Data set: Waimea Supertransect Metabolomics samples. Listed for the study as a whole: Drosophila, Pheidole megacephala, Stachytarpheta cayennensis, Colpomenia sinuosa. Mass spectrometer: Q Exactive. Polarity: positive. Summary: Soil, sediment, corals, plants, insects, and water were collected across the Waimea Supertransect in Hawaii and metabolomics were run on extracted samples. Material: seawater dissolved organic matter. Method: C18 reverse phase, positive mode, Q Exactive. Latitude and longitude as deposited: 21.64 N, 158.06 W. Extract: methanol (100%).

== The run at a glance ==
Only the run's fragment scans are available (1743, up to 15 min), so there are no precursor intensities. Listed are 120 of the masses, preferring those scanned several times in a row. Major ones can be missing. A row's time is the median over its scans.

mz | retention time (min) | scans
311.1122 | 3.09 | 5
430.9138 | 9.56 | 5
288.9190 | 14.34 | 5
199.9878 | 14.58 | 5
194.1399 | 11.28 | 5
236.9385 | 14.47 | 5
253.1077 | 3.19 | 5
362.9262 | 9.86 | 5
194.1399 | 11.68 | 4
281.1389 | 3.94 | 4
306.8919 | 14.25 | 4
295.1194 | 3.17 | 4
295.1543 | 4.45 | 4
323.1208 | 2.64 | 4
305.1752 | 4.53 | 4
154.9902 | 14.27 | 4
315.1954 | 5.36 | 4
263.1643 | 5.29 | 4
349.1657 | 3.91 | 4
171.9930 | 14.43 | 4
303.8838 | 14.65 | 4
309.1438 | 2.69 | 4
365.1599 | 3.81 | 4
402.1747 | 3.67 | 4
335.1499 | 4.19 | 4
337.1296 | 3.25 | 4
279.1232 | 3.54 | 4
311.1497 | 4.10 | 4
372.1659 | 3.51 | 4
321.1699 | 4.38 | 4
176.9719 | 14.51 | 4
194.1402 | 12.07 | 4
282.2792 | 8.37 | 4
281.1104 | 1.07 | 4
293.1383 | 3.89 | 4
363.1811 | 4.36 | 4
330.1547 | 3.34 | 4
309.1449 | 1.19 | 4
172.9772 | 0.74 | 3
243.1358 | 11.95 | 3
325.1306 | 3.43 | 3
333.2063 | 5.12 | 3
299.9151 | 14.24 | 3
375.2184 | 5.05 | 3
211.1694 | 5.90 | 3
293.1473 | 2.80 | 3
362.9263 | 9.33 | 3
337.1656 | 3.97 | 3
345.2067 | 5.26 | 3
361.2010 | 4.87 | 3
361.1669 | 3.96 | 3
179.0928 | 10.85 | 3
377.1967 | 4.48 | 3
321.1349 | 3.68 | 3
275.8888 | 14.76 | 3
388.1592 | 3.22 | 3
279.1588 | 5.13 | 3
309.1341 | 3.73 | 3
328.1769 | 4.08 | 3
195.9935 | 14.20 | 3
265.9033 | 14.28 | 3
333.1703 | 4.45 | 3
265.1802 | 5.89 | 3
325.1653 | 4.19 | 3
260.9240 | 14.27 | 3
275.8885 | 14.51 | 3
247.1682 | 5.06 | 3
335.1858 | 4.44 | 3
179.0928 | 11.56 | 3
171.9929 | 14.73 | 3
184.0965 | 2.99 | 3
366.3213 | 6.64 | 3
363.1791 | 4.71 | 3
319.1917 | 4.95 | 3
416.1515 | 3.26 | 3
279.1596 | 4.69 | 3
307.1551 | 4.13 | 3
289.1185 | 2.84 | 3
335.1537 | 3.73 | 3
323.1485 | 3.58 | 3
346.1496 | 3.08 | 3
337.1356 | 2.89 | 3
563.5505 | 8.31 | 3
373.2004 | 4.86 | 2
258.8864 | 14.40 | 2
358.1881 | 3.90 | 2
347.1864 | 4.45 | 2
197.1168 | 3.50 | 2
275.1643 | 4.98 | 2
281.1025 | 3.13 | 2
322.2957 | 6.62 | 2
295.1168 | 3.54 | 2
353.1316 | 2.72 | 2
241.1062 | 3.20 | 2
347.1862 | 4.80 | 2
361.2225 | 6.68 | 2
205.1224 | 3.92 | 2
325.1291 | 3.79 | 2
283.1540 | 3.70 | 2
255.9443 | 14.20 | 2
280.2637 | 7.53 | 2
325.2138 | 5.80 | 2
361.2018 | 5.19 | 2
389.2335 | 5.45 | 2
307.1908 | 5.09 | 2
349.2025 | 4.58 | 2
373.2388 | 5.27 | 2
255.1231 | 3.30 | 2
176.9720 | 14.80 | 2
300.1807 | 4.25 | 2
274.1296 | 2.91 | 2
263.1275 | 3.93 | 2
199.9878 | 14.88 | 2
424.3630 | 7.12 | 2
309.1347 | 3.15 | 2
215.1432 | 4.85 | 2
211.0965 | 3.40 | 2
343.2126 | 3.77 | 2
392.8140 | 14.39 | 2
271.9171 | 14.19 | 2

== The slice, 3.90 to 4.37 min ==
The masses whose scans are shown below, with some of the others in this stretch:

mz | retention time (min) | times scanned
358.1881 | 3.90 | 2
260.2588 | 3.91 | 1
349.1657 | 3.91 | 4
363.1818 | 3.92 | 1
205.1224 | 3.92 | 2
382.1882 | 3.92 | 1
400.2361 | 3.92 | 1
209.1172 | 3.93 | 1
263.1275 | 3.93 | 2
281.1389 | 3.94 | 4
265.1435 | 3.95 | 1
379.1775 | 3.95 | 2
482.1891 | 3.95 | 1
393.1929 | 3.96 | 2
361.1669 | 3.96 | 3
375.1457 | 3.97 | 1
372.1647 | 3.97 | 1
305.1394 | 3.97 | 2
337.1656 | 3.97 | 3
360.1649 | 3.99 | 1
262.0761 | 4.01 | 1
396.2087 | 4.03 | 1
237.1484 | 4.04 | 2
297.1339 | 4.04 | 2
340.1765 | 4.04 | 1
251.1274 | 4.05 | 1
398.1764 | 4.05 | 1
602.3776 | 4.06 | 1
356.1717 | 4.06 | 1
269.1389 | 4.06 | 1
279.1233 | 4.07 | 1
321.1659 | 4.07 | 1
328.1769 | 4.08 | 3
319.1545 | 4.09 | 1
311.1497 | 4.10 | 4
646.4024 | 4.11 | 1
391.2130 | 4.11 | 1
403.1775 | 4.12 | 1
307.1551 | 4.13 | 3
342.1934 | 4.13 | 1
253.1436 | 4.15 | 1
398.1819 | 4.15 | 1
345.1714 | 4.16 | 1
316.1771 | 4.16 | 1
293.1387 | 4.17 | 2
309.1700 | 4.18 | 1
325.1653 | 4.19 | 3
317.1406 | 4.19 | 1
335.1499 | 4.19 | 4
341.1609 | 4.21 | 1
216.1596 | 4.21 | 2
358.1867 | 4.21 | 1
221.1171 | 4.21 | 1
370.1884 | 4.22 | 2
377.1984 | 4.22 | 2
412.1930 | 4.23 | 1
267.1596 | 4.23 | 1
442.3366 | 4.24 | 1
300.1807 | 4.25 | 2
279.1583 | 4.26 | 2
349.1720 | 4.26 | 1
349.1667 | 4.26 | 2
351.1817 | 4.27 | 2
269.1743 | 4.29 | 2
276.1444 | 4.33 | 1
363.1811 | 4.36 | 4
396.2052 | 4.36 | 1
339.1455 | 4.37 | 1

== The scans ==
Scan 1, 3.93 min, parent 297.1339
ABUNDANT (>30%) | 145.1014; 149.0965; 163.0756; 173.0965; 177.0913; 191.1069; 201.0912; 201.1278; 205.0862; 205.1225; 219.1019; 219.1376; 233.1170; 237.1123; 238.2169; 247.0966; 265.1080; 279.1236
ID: Ion C15H21O6+, likely [M+H]+ of C15H20O6; structure open.
Peaks:
  145.1014: C11H13+
  149.0965: C10H13O+
  163.0756: C10H11O2+
  173.0965: C12H13O+
  177.0913: C11H13O2+
  191.1069: C12H15O2+
  201.0912: C13H13O2+
  201.1278: C14H17O+ (CH4O5 lost)
  205.0862: C12H13O3+ (C3H8O3 lost)
  205.1225: C13H17O2+ (C2H4O4 lost)
  219.1019: C13H15O3+ (C2H6O3 lost)
  219.1376: C14H19O2+ (CH2O4 lost)
  233.1170: C14H17O3+ (CH2O2 + H2O lost)
  237.1123: C13H17O4+ (C2H4O2 lost)
  247.0966: C14H15O4+
  265.1080: C14H17O5+ (CH4O lost)
  279.1236: C15H19O5+ (H2O lost)

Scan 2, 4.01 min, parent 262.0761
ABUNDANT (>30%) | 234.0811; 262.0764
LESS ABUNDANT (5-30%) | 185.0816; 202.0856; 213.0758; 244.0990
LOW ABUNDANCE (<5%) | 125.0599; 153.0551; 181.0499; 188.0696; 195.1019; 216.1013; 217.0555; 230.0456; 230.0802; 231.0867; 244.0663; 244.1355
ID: Likely calcium adduct ion: CaC12H16NO3+.

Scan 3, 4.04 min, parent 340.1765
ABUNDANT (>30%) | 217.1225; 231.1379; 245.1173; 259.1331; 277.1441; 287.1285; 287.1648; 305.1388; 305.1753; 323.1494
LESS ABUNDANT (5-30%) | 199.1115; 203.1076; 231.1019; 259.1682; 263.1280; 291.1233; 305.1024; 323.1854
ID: Ion C17H26NO6+, likely [M+NH4]+ of C17H22O6; structure open.
Peaks:
  199.1115: C14H15O+
  203.1076: C13H15O2+
  217.1225: C14H17O2+
  231.1019: C14H15O3+
  231.1379: C15H19O2+
  245.1173: C15H17O3+
  259.1331: C16H19O3+
  263.1280: C15H19O4+ (C2H7NO2 lost)
  277.1441: C16H21O4+ (CH5NO2 lost)
  287.1285: C17H19O4+ (2 H2O + NH3 lost)
  291.1233: C16H19O5+
  305.1388: C17H21O5+ (H2O + NH3 lost)
  323.1494: C17H23O6+ (NH3 lost)

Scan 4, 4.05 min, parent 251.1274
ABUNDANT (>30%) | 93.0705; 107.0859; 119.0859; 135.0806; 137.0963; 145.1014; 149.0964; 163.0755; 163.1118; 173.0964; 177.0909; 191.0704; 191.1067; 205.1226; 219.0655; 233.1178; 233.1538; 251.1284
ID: Composition C14H19O4+; not identified further.
Peaks:
  93.0705: C7H9+
  107.0859: C8H11+
  119.0859: C9H11+
  135.0806: C9H11O+
  137.0963: C9H13O+
  145.1014: C11H13+
  149.0964: C10H13O+
  163.0755: C10H11O2+ (C4H8O2 lost)
  163.1118: C11H15O+ (C3H4O3 lost)
  173.0964: C12H13O+ (C2H6O3 lost)
  177.0909: C11H13O2+ (C3H6O2 lost)
  191.0704: C11H11O3+ (C3H8O lost)
  191.1067: C12H15O2+ (C2H4O2 lost)
  205.1226: C13H17O2+ (CH2O2 lost)
  233.1178: C14H17O3+ (H2O lost)
  251.1284: precursor

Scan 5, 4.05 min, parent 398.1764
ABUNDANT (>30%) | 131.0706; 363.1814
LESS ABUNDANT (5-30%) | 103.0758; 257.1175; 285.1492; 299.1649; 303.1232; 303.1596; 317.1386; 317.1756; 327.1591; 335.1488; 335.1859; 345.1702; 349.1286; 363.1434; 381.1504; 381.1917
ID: Losses from the precursor: NH3 to 381.1504.

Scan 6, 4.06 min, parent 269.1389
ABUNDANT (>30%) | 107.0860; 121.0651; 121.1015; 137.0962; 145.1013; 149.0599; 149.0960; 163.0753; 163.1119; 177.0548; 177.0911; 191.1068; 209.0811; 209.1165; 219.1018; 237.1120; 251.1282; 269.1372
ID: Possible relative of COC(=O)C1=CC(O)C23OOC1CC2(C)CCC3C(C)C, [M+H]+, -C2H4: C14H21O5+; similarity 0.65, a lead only. Formula candidates: C14H21O5+ 0.88. Assuming C14H21O5+: fragments: 251.1282 C14H19O4+, 237.1120 C13H17O4+, 219.1018 C13H15O3+, 209.0811 C11H13O4+, 191.1068 C12H15O2+, 177.0911 C11H13O2+, 163.1119 C11H15O+, 163.0753 C10H11O2+, 149.0960 C10H13O+, 149.0599 C9H9O2+, 145.1013 C11H13+, 137.0962 C9H13O+, 121.1015 C9H13+, 121.0651 C8H9O+, 107.0860 C8H11+. Losses from the precursor: H2O to 251.1282, C5H8O4 to 137.0962, C6H10O5 to 107.0860.

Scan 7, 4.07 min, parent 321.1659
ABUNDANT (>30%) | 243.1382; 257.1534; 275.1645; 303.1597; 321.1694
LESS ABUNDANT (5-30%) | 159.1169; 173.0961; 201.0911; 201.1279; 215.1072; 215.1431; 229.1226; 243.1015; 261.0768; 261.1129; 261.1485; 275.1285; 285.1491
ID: Tentative composition C16H26NaO5+. This ion alone may not settle the call.
Peaks:
  159.1169: C12H15+
  173.0961: C12H13O+
  201.0911: C13H13O2+
  201.1279: C14H17O+
  215.1072: C14H15O2+
  215.1431: C15H19O+
  229.1226: C15H17O2+
  257.1534: C15H22NaO2+ (CH2O2 + H2O lost)
  275.1645: C15H24NaO3+ (CH2O2 lost)
  303.1597: C16H24NaO4+ (H2O lost)
  321.1694: precursor

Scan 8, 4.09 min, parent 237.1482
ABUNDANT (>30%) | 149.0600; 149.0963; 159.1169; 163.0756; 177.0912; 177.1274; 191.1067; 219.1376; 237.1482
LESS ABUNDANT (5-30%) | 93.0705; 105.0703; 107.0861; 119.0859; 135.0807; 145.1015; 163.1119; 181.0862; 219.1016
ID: Composition C14H21O3+; not identified further.
Peaks:
  93.0705: C7H9+
  105.0703: C8H9+
  107.0861: C8H11+
  119.0859: C9H11+
  135.0807: C9H11O+
  145.1015: C11H13+ (C3H8O3 lost)
  149.0600: C9H9O2+ (C5H12O lost)
  149.0963: C10H13O+ (C4H8O2 lost)
  159.1169: C12H15+ (C2H6O3 lost)
  163.0756: C10H11O2+ (C4H10O lost)
  163.1119: C11H15O+ (C3H6O2 lost)
  177.0912: C11H13O2+ (C3H8O lost)
  177.1274: C12H17O+ (C2H4O2 lost)
  181.0862: C10H13O3+ (C4H8 lost)
  191.1067: C12H15O2+ (C2H6O lost)
  219.1376: C14H19O2+ (H2O lost)
  237.1482: precursor

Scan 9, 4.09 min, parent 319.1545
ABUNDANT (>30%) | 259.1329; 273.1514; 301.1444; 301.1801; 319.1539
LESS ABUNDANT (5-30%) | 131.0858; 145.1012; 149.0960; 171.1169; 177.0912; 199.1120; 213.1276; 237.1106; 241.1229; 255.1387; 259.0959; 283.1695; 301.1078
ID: Composition C18H23O5+; not identified further.
Peaks:
  131.0858: C10H11+
  145.1012: C11H13+
  149.0960: C10H13O+
  171.1169: C13H15+
  177.0912: C11H13O2+
  199.1120: C14H15O+
  213.1276: C15H17O+
  241.1229: C16H17O2+ (C2H6O3 lost)
  255.1387: C17H19O2+ (CH2O2 + H2O lost)
  259.0959: C15H15O4+ (C3H8O lost)
  259.1329: C16H19O3+ (C2H4O2 lost)
  273.1514: C17H21O3+ (CH2O2 lost)
  301.1444: C18H21O4+ (H2O lost)
  319.1539: precursor

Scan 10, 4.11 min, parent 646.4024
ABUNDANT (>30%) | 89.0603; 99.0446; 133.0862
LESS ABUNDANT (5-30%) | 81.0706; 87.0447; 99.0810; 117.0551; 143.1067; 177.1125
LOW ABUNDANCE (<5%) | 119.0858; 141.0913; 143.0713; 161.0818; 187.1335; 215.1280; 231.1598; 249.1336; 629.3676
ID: Ion C29H60NO14+, likely [M+NH4]+ of C29H56O14; structure open. Class: Carboxylic acids and derivatives.
Peaks:
  81.0706: C6H9+
  87.0447: C4H7O2+
  89.0603: C4H9O2+
  99.0446: C5H7O2+
  99.0810: C6H11O+
  117.0551: C5H9O3+
  133.0862: C6H13O3+
  143.1067: C8H15O2+
  177.1125: C8H17O4+
Possible structures for C29H56O14 [M+NH4]+ (probability):
  C#CCOCCOCCOCCOCCOCCOCCOCCOCCOCCOCCOCCOCCOCCO, p=0.21
  not listed, p=0.79

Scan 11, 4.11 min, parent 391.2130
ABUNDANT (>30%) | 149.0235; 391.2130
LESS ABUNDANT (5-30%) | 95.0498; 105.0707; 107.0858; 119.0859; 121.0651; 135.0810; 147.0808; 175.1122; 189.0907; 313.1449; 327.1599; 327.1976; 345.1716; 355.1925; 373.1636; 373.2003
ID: Tentative composition C22H31O6+.
Peaks:
  95.0498: C6H7O+
  105.0707: C8H9+
  107.0858: C8H11+
  119.0859: C9H11+
  121.0651: C8H9O+
  135.0810: C9H11O+
  147.0808: C10H11O+
  149.0235: C8H5O3+
  175.1122: C12H15O+
  189.0907: C12H13O2+
  313.1449: C19H21O4+
  327.1599: C20H23O4+
  327.1976: C21H27O3+ (CH2O2 + H2O lost)
  345.1716: C20H25O5+ (C2H6O lost)
  355.1925: C22H27O4+ (2 H2O lost)
  373.2003: C22H29O5+ (H2O lost)
  391.2130: precursor

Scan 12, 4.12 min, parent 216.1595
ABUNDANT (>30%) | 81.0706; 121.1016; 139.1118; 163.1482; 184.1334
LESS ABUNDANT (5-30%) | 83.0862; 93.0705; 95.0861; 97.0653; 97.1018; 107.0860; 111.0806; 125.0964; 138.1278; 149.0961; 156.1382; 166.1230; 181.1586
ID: Ion C11H22NO3+, likely [M+H]+ of C11H21NO3; structure open. Class: Fatty Acyls.
Peaks:
  81.0706: C6H9+
  83.0862: C6H11+
  93.0705: C7H9+
  95.0861: C7H11+
  97.0653: C6H9O+
  97.1018: C7H13+
  107.0860: C8H11+
  111.0806: C7H11O+
  121.1016: C9H13+
  125.0964: C8H13O+ (C3H9NO2 lost)
  138.1278: C9H16N+ (C2H6O3 lost)
  139.1118: C9H15O+ (C2H7NO2 lost)
  149.0961: C10H13O+
  156.1382: C9H18NO+ (C2H4O2 lost)
  166.1230: C10H16NO+
  184.1334: C10H18NO2+ (CH4O lost)

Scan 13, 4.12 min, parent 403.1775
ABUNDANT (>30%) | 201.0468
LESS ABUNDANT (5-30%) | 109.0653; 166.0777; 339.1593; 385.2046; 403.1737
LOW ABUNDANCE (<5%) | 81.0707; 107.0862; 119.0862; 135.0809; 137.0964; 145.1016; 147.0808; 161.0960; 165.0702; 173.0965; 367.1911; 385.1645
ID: Tentatively COC(=O)COCCN1CCN(C(c2ccccc2)c2ccc(Cl)cc2)CC1 or a related isomer (C22H27ClN2O3, [M+H]+). Class: Benzene and substituted derivatives.
Peaks:
  81.0707: C6H9+
  107.0862: C8H11+
  109.0653: C7H9O+
  119.0862: C9H11+
  135.0809: C9H11O+
  137.0964: C9H13O+
  145.1016: C11H13+
  147.0808: C10H11O+
  161.0960: C11H13O+
  165.0702: C13H9+
  166.0777: C13H10+•
  173.0965: C12H13O+

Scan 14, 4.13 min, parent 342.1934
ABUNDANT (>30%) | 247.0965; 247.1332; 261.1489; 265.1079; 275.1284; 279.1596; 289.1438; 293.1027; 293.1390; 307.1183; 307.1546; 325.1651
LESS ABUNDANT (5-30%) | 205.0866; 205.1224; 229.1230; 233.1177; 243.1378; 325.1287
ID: Ion C17H28NO6+, likely [M+NH4]+ of C17H24O6; structure open.
Peaks:
  205.1224: C13H17O2+
  229.1230: C15H17O2+
  233.1177: C14H17O3+
  243.1378: C16H19O2+
  247.0965: C14H15O4+
  247.1332: C15H19O3+
  261.1489: C16H21O3+
  265.1079: C14H17O5+
  275.1284: C16H19O4+
  279.1596: C16H23O4+ (CH5NO2 lost)
  289.1438: C17H21O4+ (2 H2O + NH3 lost)
  293.1390: C16H21O5+
  307.1546: C17H23O5+ (H2O + NH3 lost)
  325.1651: C17H25O6+ (NH3 lost)

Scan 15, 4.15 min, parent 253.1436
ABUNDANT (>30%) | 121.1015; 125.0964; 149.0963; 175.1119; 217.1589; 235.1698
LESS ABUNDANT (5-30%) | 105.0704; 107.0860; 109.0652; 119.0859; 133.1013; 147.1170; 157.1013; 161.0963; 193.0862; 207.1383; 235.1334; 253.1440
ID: Composition C14H21O4+; not identified further.
Peaks:
  105.0704: C8H9+
  107.0860: C8H11+
  109.0652: C7H9O+
  119.0859: C9H11+
  121.1015: C9H13+
  125.0964: C8H13O+
  133.1013: C10H13+
  147.1170: C11H15+
  149.0963: C10H13O+
  157.1013: C12H13+
  161.0963: C11H13O+ (C3H8O3 lost)
  175.1119: C12H15O+ (C2H6O3 lost)
  193.0862: C11H13O3+ (C3H8O lost)
  207.1383: C13H19O2+ (CH2O2 lost)
  235.1334: C14H19O3+ (H2O lost)
  253.1440: precursor

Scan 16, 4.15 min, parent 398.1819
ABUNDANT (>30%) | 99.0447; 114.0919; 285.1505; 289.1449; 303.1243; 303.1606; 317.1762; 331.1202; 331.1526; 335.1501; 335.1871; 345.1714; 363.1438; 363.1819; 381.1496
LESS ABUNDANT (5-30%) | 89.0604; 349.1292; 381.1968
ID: Composition C19H28NO8+; not identified further.
Peaks:
  89.0604: C4H9O2+
  99.0447: C5H7O2+
  285.1505: C18H21O3+
  289.1449: C17H21O4+
  303.1243: C17H19O5+
  303.1606: C18H23O4+ (CH5NO4 lost)
  331.1202: C18H19O6+
  335.1501: C18H23O6+ (CH5NO2 lost)
  349.1292: C18H21O7+
  363.1438: C19H23O7+ (H2O + NH3 lost)

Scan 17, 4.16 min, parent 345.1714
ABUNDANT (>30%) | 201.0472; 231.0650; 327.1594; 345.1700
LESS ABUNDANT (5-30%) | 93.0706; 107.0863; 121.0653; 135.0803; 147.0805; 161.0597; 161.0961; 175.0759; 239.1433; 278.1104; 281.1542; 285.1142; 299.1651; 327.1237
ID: Ion C20H25O5+, likely [M+H]+ of C20H24O5; structure open.
Peaks:
  93.0706: C7H9+
  107.0863: C8H11+
  121.0653: C8H9O+
  135.0803: C9H11O+
  147.0805: C10H11O+
  161.0597: C10H9O2+
  161.0961: C11H13O+
  175.0759: C11H11O2+
  231.0650: C13H11O4+
  239.1433: C17H19O+
  281.1542: C19H21O2+ (CH2O2 + H2O lost)
  285.1142: C17H17O4+ (C3H8O lost)
  299.1651: C19H23O3+ (CH2O2 lost)
  327.1594: C20H23O4+ (H2O lost)
  345.1700: precursor

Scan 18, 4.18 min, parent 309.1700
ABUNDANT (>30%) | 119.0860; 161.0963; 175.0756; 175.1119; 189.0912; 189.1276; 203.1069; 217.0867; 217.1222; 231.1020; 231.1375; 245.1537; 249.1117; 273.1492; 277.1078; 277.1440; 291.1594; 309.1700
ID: Composition C17H25O5+; not identified further.
Peaks:
  119.0860: C9H11+
  161.0963: C11H13O+
  175.0756: C11H11O2+
  175.1119: C12H15O+
  189.0912: C12H13O2+
  189.1276: C13H17O+
  203.1069: C13H15O2+
  217.1222: C14H17O2+ (C3H8O3 lost)
  231.1020: C14H15O3+
  231.1375: C15H19O2+ (C2H6O3 lost)
  245.1537: C16H21O2+ (CH2O2 + H2O lost)
  249.1117: C14H17O4+ (C3H8O lost)
  273.1492: C17H21O3+ (2 H2O lost)
  277.1440: C16H21O4+ (CH4O lost)
  291.1594: C17H23O4+ (H2O lost)
  309.1700: precursor

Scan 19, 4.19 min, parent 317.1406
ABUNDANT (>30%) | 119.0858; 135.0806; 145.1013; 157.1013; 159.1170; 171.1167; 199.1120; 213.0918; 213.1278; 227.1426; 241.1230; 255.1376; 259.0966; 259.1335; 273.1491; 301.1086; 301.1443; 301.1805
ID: Tentative composition C15H25O5S+. This ion alone may not settle the call.
Peaks:
  119.0858: C9H11+
  135.0806: C9H11O+
  145.1013: C11H13+
  157.1013: C12H13+
  159.1170: C12H15+
  171.1167: C13H15+
  199.1120: C14H15O+
  213.0918: C14H13O2+
  213.1278: C15H17O+

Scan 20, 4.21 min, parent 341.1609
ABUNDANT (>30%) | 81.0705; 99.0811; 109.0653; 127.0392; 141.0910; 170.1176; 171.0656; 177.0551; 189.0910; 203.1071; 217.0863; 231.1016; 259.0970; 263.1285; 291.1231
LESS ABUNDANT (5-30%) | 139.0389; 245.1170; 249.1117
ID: Tentative composition C17H25O7+. This ion alone may not settle the call.
Peaks:
  81.0705: C6H9+
  99.0811: C6H11O+
  109.0653: C7H9O+
  127.0392: C6H7O3+
  139.0389: C7H7O3+
  141.0910: C8H13O2+
  171.0656: C8H11O4+
  177.0551: C10H9O3+
  189.0910: C12H13O2+
  203.1071: C13H15O2+
  231.1016: C14H15O3+
  245.1170: C15H17O3+
  249.1117: C14H17O4+ (C3H8O3 lost)
  259.0970: C15H15O4+
  263.1285: C15H19O4+ (C2H6O3 lost)
  291.1231: C16H19O5+

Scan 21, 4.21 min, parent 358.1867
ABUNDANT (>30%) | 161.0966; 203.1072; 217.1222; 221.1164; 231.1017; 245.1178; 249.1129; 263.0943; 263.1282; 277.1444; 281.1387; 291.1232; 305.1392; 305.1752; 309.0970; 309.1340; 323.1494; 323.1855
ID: Ion C17H28NO7+, likely [M+NH4]+ of C17H24O7; structure open. Class: Prenol lipids.
Peaks:
  161.0966: C11H13O+
  217.1222: C14H17O2+
  231.1017: C14H15O3+
  245.1178: C15H17O3+
  249.1129: C14H17O4+
  263.0943: C14H15O5+
  263.1282: C15H19O4+
  277.1444: C16H21O4+
  281.1387: C15H21O5+ (C2H7NO2 lost)
  291.1232: C16H19O5+
  305.1392: C17H21O5+ (2 H2O + NH3 lost)
  309.1340: C16H21O6+
  323.1494: C17H23O6+ (H2O + NH3 lost)

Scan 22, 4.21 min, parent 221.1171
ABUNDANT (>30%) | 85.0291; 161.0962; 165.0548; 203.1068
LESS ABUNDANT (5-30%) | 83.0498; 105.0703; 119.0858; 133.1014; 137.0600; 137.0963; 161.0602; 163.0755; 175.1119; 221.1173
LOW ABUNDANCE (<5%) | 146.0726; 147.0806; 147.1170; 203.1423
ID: Composition C13H17O3+; not identified further.
Peaks:
  83.0498: C5H7O+
  85.0291: C4H5O2+
  105.0703: C8H9+
  119.0858: C9H11+
  133.1014: C10H13+ (C3H4O3 lost)
  137.0600: C8H9O2+ (C5H8O lost)
  137.0963: C9H13O+ (C4H4O2 lost)
  161.0602: C10H9O2+ (C3H8O lost)
  161.0962: C11H13O+ (C2H4O2 lost)
  163.0755: C10H11O2+ (C3H6O lost)
  165.0548: C9H9O3+ (C4H8 lost)
  175.1119: C12H15O+ (CH2O2 lost)
  203.1068: C13H15O2+ (H2O lost)
  221.1173: precursor

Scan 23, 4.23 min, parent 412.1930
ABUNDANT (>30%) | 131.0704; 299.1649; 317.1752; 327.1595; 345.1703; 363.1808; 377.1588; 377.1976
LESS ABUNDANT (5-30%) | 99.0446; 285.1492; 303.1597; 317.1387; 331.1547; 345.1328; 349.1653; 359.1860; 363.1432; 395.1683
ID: Losses from the precursor: NH3 to 395.1683, H2O + NH3 to 377.1588.

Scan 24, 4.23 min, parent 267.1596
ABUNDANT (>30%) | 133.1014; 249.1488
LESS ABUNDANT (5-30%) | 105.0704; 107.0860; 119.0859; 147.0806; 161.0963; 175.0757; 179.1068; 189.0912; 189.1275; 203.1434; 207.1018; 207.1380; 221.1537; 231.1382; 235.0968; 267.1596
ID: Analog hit: Damsin | C=C1C(=O)OC2C1CCC(C)C1CCC(=O)C12C | [M+H]+ | delta +18.0106 | +H2O. 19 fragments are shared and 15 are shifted. That gives C15H23O4+. The scaffold is a hypothesis.
Peaks:
  105.0704: C8H9+
  107.0860: C8H11+
  119.0859: C9H11+
  133.1014: C10H13+
  147.0806: C10H11O+
  161.0963: C11H13O+
  179.1068: C11H15O2+ (C4H8O2 lost)
  189.0912: C12H13O2+
  189.1275: C13H17O+ (C2H6O3 lost)
  203.1434: C14H19O+ (CH2O2 + H2O lost)
  207.1018: C12H15O3+ (C3H8O lost)
  207.1380: C13H19O2+ (C2H4O2 lost)
  221.1537: C14H21O2+ (CH2O2 lost)
  231.1382: C15H19O2+ (2 H2O lost)
  249.1488: C15H21O3+ (H2O lost)
  267.1596: precursor

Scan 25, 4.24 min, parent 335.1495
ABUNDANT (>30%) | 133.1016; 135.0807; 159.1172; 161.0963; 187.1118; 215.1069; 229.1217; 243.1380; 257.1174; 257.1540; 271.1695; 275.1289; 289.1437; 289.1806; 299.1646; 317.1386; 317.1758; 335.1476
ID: Composition C18H23O6+; not identified further.
Peaks:
  133.1016: C10H13+
  135.0807: C9H11O+
  159.1172: C12H15+
  161.0963: C11H13O+
  187.1118: C13H15O+
  215.1069: C14H15O2+
  229.1217: C15H17O2+
  243.1380: C16H19O2+ (C2H4O4 lost)
  257.1174: C16H17O3+ (C2H6O3 lost)
  257.1540: C17H21O2+ (CH2O4 lost)
  275.1289: C16H19O4+ (C2H4O2 lost)
  289.1437: C17H21O4+ (CH2O2 lost)
  317.1386: C18H21O5+ (H2O lost)
  335.1476: precursor

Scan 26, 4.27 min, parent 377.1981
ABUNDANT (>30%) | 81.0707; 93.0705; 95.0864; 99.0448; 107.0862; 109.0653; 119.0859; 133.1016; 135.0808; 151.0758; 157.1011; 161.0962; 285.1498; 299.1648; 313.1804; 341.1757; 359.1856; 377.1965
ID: Tentative composition C21H29O6+.
Peaks:
  81.0707: C6H9+
  93.0705: C7H9+
  95.0864: C7H11+
  99.0448: C5H7O2+
  107.0862: C8H11+
  109.0653: C7H9O+
  119.0859: C9H11+
  133.1016: C10H13+
  135.0808: C9H11O+
  151.0758: C9H11O2+
  157.1011: C12H13+
  161.0962: C11H13O+
  285.1498: C18H21O3+ (C3H8O3 lost)
  299.1648: C19H23O3+ (C2H6O3 lost)
  313.1804: C20H25O3+ (CH2O2 + H2O lost)
  341.1757: C21H25O4+ (2 H2O lost)
  359.1856: C21H27O5+ (H2O lost)
  377.1965: precursor

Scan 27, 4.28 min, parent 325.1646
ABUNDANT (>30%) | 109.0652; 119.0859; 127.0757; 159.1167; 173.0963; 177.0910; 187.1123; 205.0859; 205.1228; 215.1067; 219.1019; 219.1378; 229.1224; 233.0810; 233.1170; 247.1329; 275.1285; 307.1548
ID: Appears at about the same time as scan 14, and together they fit one molecule, C17H24O6, as [M+NH4]+ there and [M+H]+ here. The ion is then C17H25O6+.
Peaks:
  109.0652: C7H9O+
  119.0859: C9H11+
  127.0757: C7H11O2+
  159.1167: C12H15+
  173.0963: C12H13O+
  177.0910: C11H13O2+
  187.1123: C13H15O+
  205.0859: C12H13O3+
  205.1228: C13H17O2+
  215.1067: C14H15O2+
  219.1019: C13H15O3+
  219.1378: C14H19O2+
  229.1224: C15H17O2+
  233.1170: C14H17O3+ (C3H8O3 lost)
  247.1329: C15H19O3+ (C2H6O3 lost)
  275.1285: C16H19O4+
  307.1548: C17H23O5+ (H2O lost)

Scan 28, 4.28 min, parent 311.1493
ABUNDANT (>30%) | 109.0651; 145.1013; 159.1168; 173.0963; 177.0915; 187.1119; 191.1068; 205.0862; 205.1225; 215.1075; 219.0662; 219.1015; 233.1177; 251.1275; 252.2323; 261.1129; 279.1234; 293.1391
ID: Ion C16H23O6+, likely [M+H]+ of C16H22O6; structure open.
Peaks:
  109.0651: C7H9O+
  145.1013: C11H13+
  159.1168: C12H15+
  173.0963: C12H13O+
  177.0915: C11H13O2+
  187.1119: C13H15O+
  191.1068: C12H15O2+
  205.0862: C12H13O3+
  205.1225: C13H17O2+
  215.1075: C14H15O2+
  219.1015: C13H15O3+ (C3H8O3 lost)
  233.1177: C14H17O3+ (C2H6O3 lost)
  251.1275: C14H19O4+ (C2H4O2 lost)
  261.1129: C15H17O4+
  279.1234: C15H19O5+ (CH4O lost)
  293.1391: C16H21O5+ (H2O lost)

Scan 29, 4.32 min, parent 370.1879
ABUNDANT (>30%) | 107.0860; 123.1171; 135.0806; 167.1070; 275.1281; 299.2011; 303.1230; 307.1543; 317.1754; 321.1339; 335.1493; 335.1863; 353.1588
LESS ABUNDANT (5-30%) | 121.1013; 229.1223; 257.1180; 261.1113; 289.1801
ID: Ion C18H28NO7+, likely [M+NH4]+ of C18H24O7; structure open. This scan alone may not settle the call.
Peaks:
  107.0860: C8H11+
  121.1013: C9H13+
  123.1171: C9H15+
  135.0806: C9H11O+
  167.1070: C10H15O2+
  229.1223: C15H17O2+
  257.1180: C16H17O3+
  275.1281: C16H19O4+
  303.1230: C17H19O5+
  307.1543: C17H23O5+ (CH5NO2 lost)
  321.1339: C17H21O6+
  335.1493: C18H23O6+ (H2O + NH3 lost)
  353.1588: C18H25O7+ (NH3 lost)

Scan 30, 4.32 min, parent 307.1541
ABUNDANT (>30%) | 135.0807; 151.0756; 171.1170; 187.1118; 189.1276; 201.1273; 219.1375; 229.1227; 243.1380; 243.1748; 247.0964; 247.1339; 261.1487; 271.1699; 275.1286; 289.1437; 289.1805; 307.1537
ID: Elutes with scan 14, and the two masses fit one molecule, C17H24O6, as [M+NH4]+ there and [M+H-H2O]+ here. The ion is then C17H23O5+.
Peaks:
  135.0807: C9H11O+
  151.0756: C9H11O2+
  171.1170: C13H15+
  187.1118: C13H15O+
  189.1276: C13H17O+
  201.1273: C14H17O+
  219.1375: C14H19O2+ (C3H4O3 lost)
  229.1227: C15H17O2+ (C2H6O3 lost)
  243.1380: C16H19O2+ (CH2O2 + H2O lost)
  247.0964: C14H15O4+ (C3H8O lost)
  247.1339: C15H19O3+ (C2H4O2 lost)
  261.1487: C16H21O3+ (CH2O2 lost)
  275.1286: C16H19O4+ (CH4O lost)
  289.1437: C17H21O4+ (H2O lost)
  307.1537: precursor

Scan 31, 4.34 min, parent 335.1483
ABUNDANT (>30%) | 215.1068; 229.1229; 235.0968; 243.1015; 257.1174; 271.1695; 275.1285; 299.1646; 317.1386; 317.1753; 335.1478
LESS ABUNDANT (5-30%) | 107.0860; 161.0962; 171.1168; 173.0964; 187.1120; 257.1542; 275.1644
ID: Appears at about the same time as scan 29, and the two masses fit one molecule, C18H24O7, as [M+NH4]+ there and [M+H-H2O]+ here. So this ion is probably C18H23O6+.
Peaks:
  107.0860: C8H11+
  161.0962: C11H13O+
  171.1168: C13H15+
  173.0964: C12H13O+
  187.1120: C13H15O+
  215.1068: C14H15O2+
  229.1229: C15H17O2+
  235.0968: C13H15O4+
  243.1015: C15H15O3+ (C3H8O3 lost)
  257.1174: C16H17O3+ (C2H6O3 lost)
  257.1542: C17H21O2+ (CH2O4 lost)
  275.1285: C16H19O4+ (C2H4O2 lost)
  317.1386: C18H21O5+ (H2O lost)
  335.1478: precursor

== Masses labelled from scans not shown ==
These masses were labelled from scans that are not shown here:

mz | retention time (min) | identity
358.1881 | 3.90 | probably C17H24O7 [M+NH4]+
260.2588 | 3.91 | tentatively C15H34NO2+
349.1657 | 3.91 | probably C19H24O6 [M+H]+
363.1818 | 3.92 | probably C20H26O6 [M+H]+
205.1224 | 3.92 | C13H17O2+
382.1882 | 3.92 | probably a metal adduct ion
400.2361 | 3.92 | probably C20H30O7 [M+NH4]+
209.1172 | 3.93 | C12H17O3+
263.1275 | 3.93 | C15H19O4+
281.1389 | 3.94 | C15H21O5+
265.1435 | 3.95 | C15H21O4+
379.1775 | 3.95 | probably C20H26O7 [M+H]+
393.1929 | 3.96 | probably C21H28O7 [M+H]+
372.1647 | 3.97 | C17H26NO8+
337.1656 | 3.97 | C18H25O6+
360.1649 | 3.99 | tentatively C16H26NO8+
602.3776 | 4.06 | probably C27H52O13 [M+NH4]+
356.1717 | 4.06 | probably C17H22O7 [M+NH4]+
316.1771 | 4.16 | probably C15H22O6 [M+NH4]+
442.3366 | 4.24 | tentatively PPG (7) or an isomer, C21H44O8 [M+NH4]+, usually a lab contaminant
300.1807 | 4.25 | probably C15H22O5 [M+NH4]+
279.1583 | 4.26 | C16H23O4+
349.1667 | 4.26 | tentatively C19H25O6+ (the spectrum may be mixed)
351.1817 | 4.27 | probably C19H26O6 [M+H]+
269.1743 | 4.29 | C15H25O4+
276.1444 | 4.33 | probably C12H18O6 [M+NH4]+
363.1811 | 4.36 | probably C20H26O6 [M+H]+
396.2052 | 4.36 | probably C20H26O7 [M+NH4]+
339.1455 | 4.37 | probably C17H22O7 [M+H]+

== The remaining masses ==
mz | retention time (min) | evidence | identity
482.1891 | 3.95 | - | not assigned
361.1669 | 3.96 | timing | probably [M+H-H2O]+ of the molecule that gives 379.1775 (C20H26O7)
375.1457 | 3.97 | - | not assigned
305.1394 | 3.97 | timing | probably [M+H-H2O]+ of the molecule that gives 340.1765 (C17H22O6)
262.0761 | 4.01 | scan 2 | probably a calcium adduct ion
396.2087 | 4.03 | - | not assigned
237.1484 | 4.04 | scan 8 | C14H21O3+
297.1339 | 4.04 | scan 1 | probably C15H20O6 [M+H]+
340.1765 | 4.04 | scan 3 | probably C17H22O6 [M+NH4]+
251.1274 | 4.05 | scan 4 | C14H19O4+
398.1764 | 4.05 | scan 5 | not assigned
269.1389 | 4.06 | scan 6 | not assigned
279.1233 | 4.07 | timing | probably [M+H-H2O]+ of the molecule that gives 297.1339 (C15H20O6)
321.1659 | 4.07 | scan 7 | tentatively C16H26NaO5+
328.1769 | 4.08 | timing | probably [M+NH4]+ of the molecule that gives 311.1497 (C16H22O6)
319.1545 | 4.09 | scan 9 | C18H23O5+
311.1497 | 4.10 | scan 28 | probably C16H22O6 [M+H]+
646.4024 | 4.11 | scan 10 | probably C29H56O14 [M+NH4]+
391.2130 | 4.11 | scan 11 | tentatively C22H31O6+
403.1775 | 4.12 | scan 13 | tentatively COC(=O)COCCN1CCN(C(c2ccccc2)c2ccc(Cl)cc2)CC1 or an isomer, C22H27ClN2O3 [M+H]+
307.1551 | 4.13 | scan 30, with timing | probably [M+H-H2O]+ of the molecule that gives 325.1653 (C17H24O6)
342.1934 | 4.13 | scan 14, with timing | probably [M+NH4]+ of the molecule that gives 325.1653 (C17H24O6)
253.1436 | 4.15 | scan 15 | C14H21O4+
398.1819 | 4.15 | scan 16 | C19H28NO8+
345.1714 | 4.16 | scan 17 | probably C20H24O5 [M+H]+
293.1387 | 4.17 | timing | probably [M+H-H2O]+ of the molecule that gives 311.1497 (C16H22O6)
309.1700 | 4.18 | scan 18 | C17H25O5+
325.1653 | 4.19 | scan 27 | probably C17H24O6 [M+H]+
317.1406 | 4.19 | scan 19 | tentatively C15H25O5S+
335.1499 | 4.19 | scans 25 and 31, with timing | probably [M+H-H2O]+ of the molecule that gives 370.1884 (C18H24O7)
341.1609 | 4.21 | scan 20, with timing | probably [M+H]+ of the molecule that gives 358.1867 (C17H24O7)
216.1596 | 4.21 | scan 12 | probably C11H21NO3 [M+H]+
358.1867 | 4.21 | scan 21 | probably C17H24O7 [M+NH4]+
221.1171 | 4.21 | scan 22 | C13H17O3+
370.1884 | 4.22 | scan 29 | probably C18H24O7 [M+NH4]+
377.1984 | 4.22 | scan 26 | tentatively C21H29O6+
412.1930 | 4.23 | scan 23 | not assigned
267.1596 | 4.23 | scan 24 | C15H23O4+
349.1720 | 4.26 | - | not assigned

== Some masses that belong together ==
- At 3.95 min, 2 masses probably come from one molecule, C20H26O7: 379.1775 [M+H]+ and 361.1669 [M+H-H2O]+.
- At 4.04 min, 2 masses probably come from one molecule, C15H20O6: 297.1339 [M+H]+ and 279.1233 [M+H-H2O]+.
- At 4.04 min, 2 masses probably come from one molecule, C17H22O6: 340.1765 [M+NH4]+ and 305.1394 [M+H-H2O]+.
- At 4.10 min, 3 masses probably come from one molecule, C16H22O6: 311.1497 [M+H]+, 328.1769 [M+NH4]+ and 293.1387 [M+H-H2O]+.
- At 4.19 min, 3 masses probably come from one molecule, C17H24O6: 325.1653 [M+H]+, 342.1934 [M+NH4]+ and 307.1551 [M+H-H2O]+.
- At 4.21 min, 2 masses probably come from one molecule, C17H24O7: 358.1867 [M+NH4]+ and 341.1609 [M+H]+.
- At 4.22 min, 2 masses probably come from one molecule, C18H24O7: 370.1884 [M+NH4]+ and 335.1499 [M+H-H2O]+.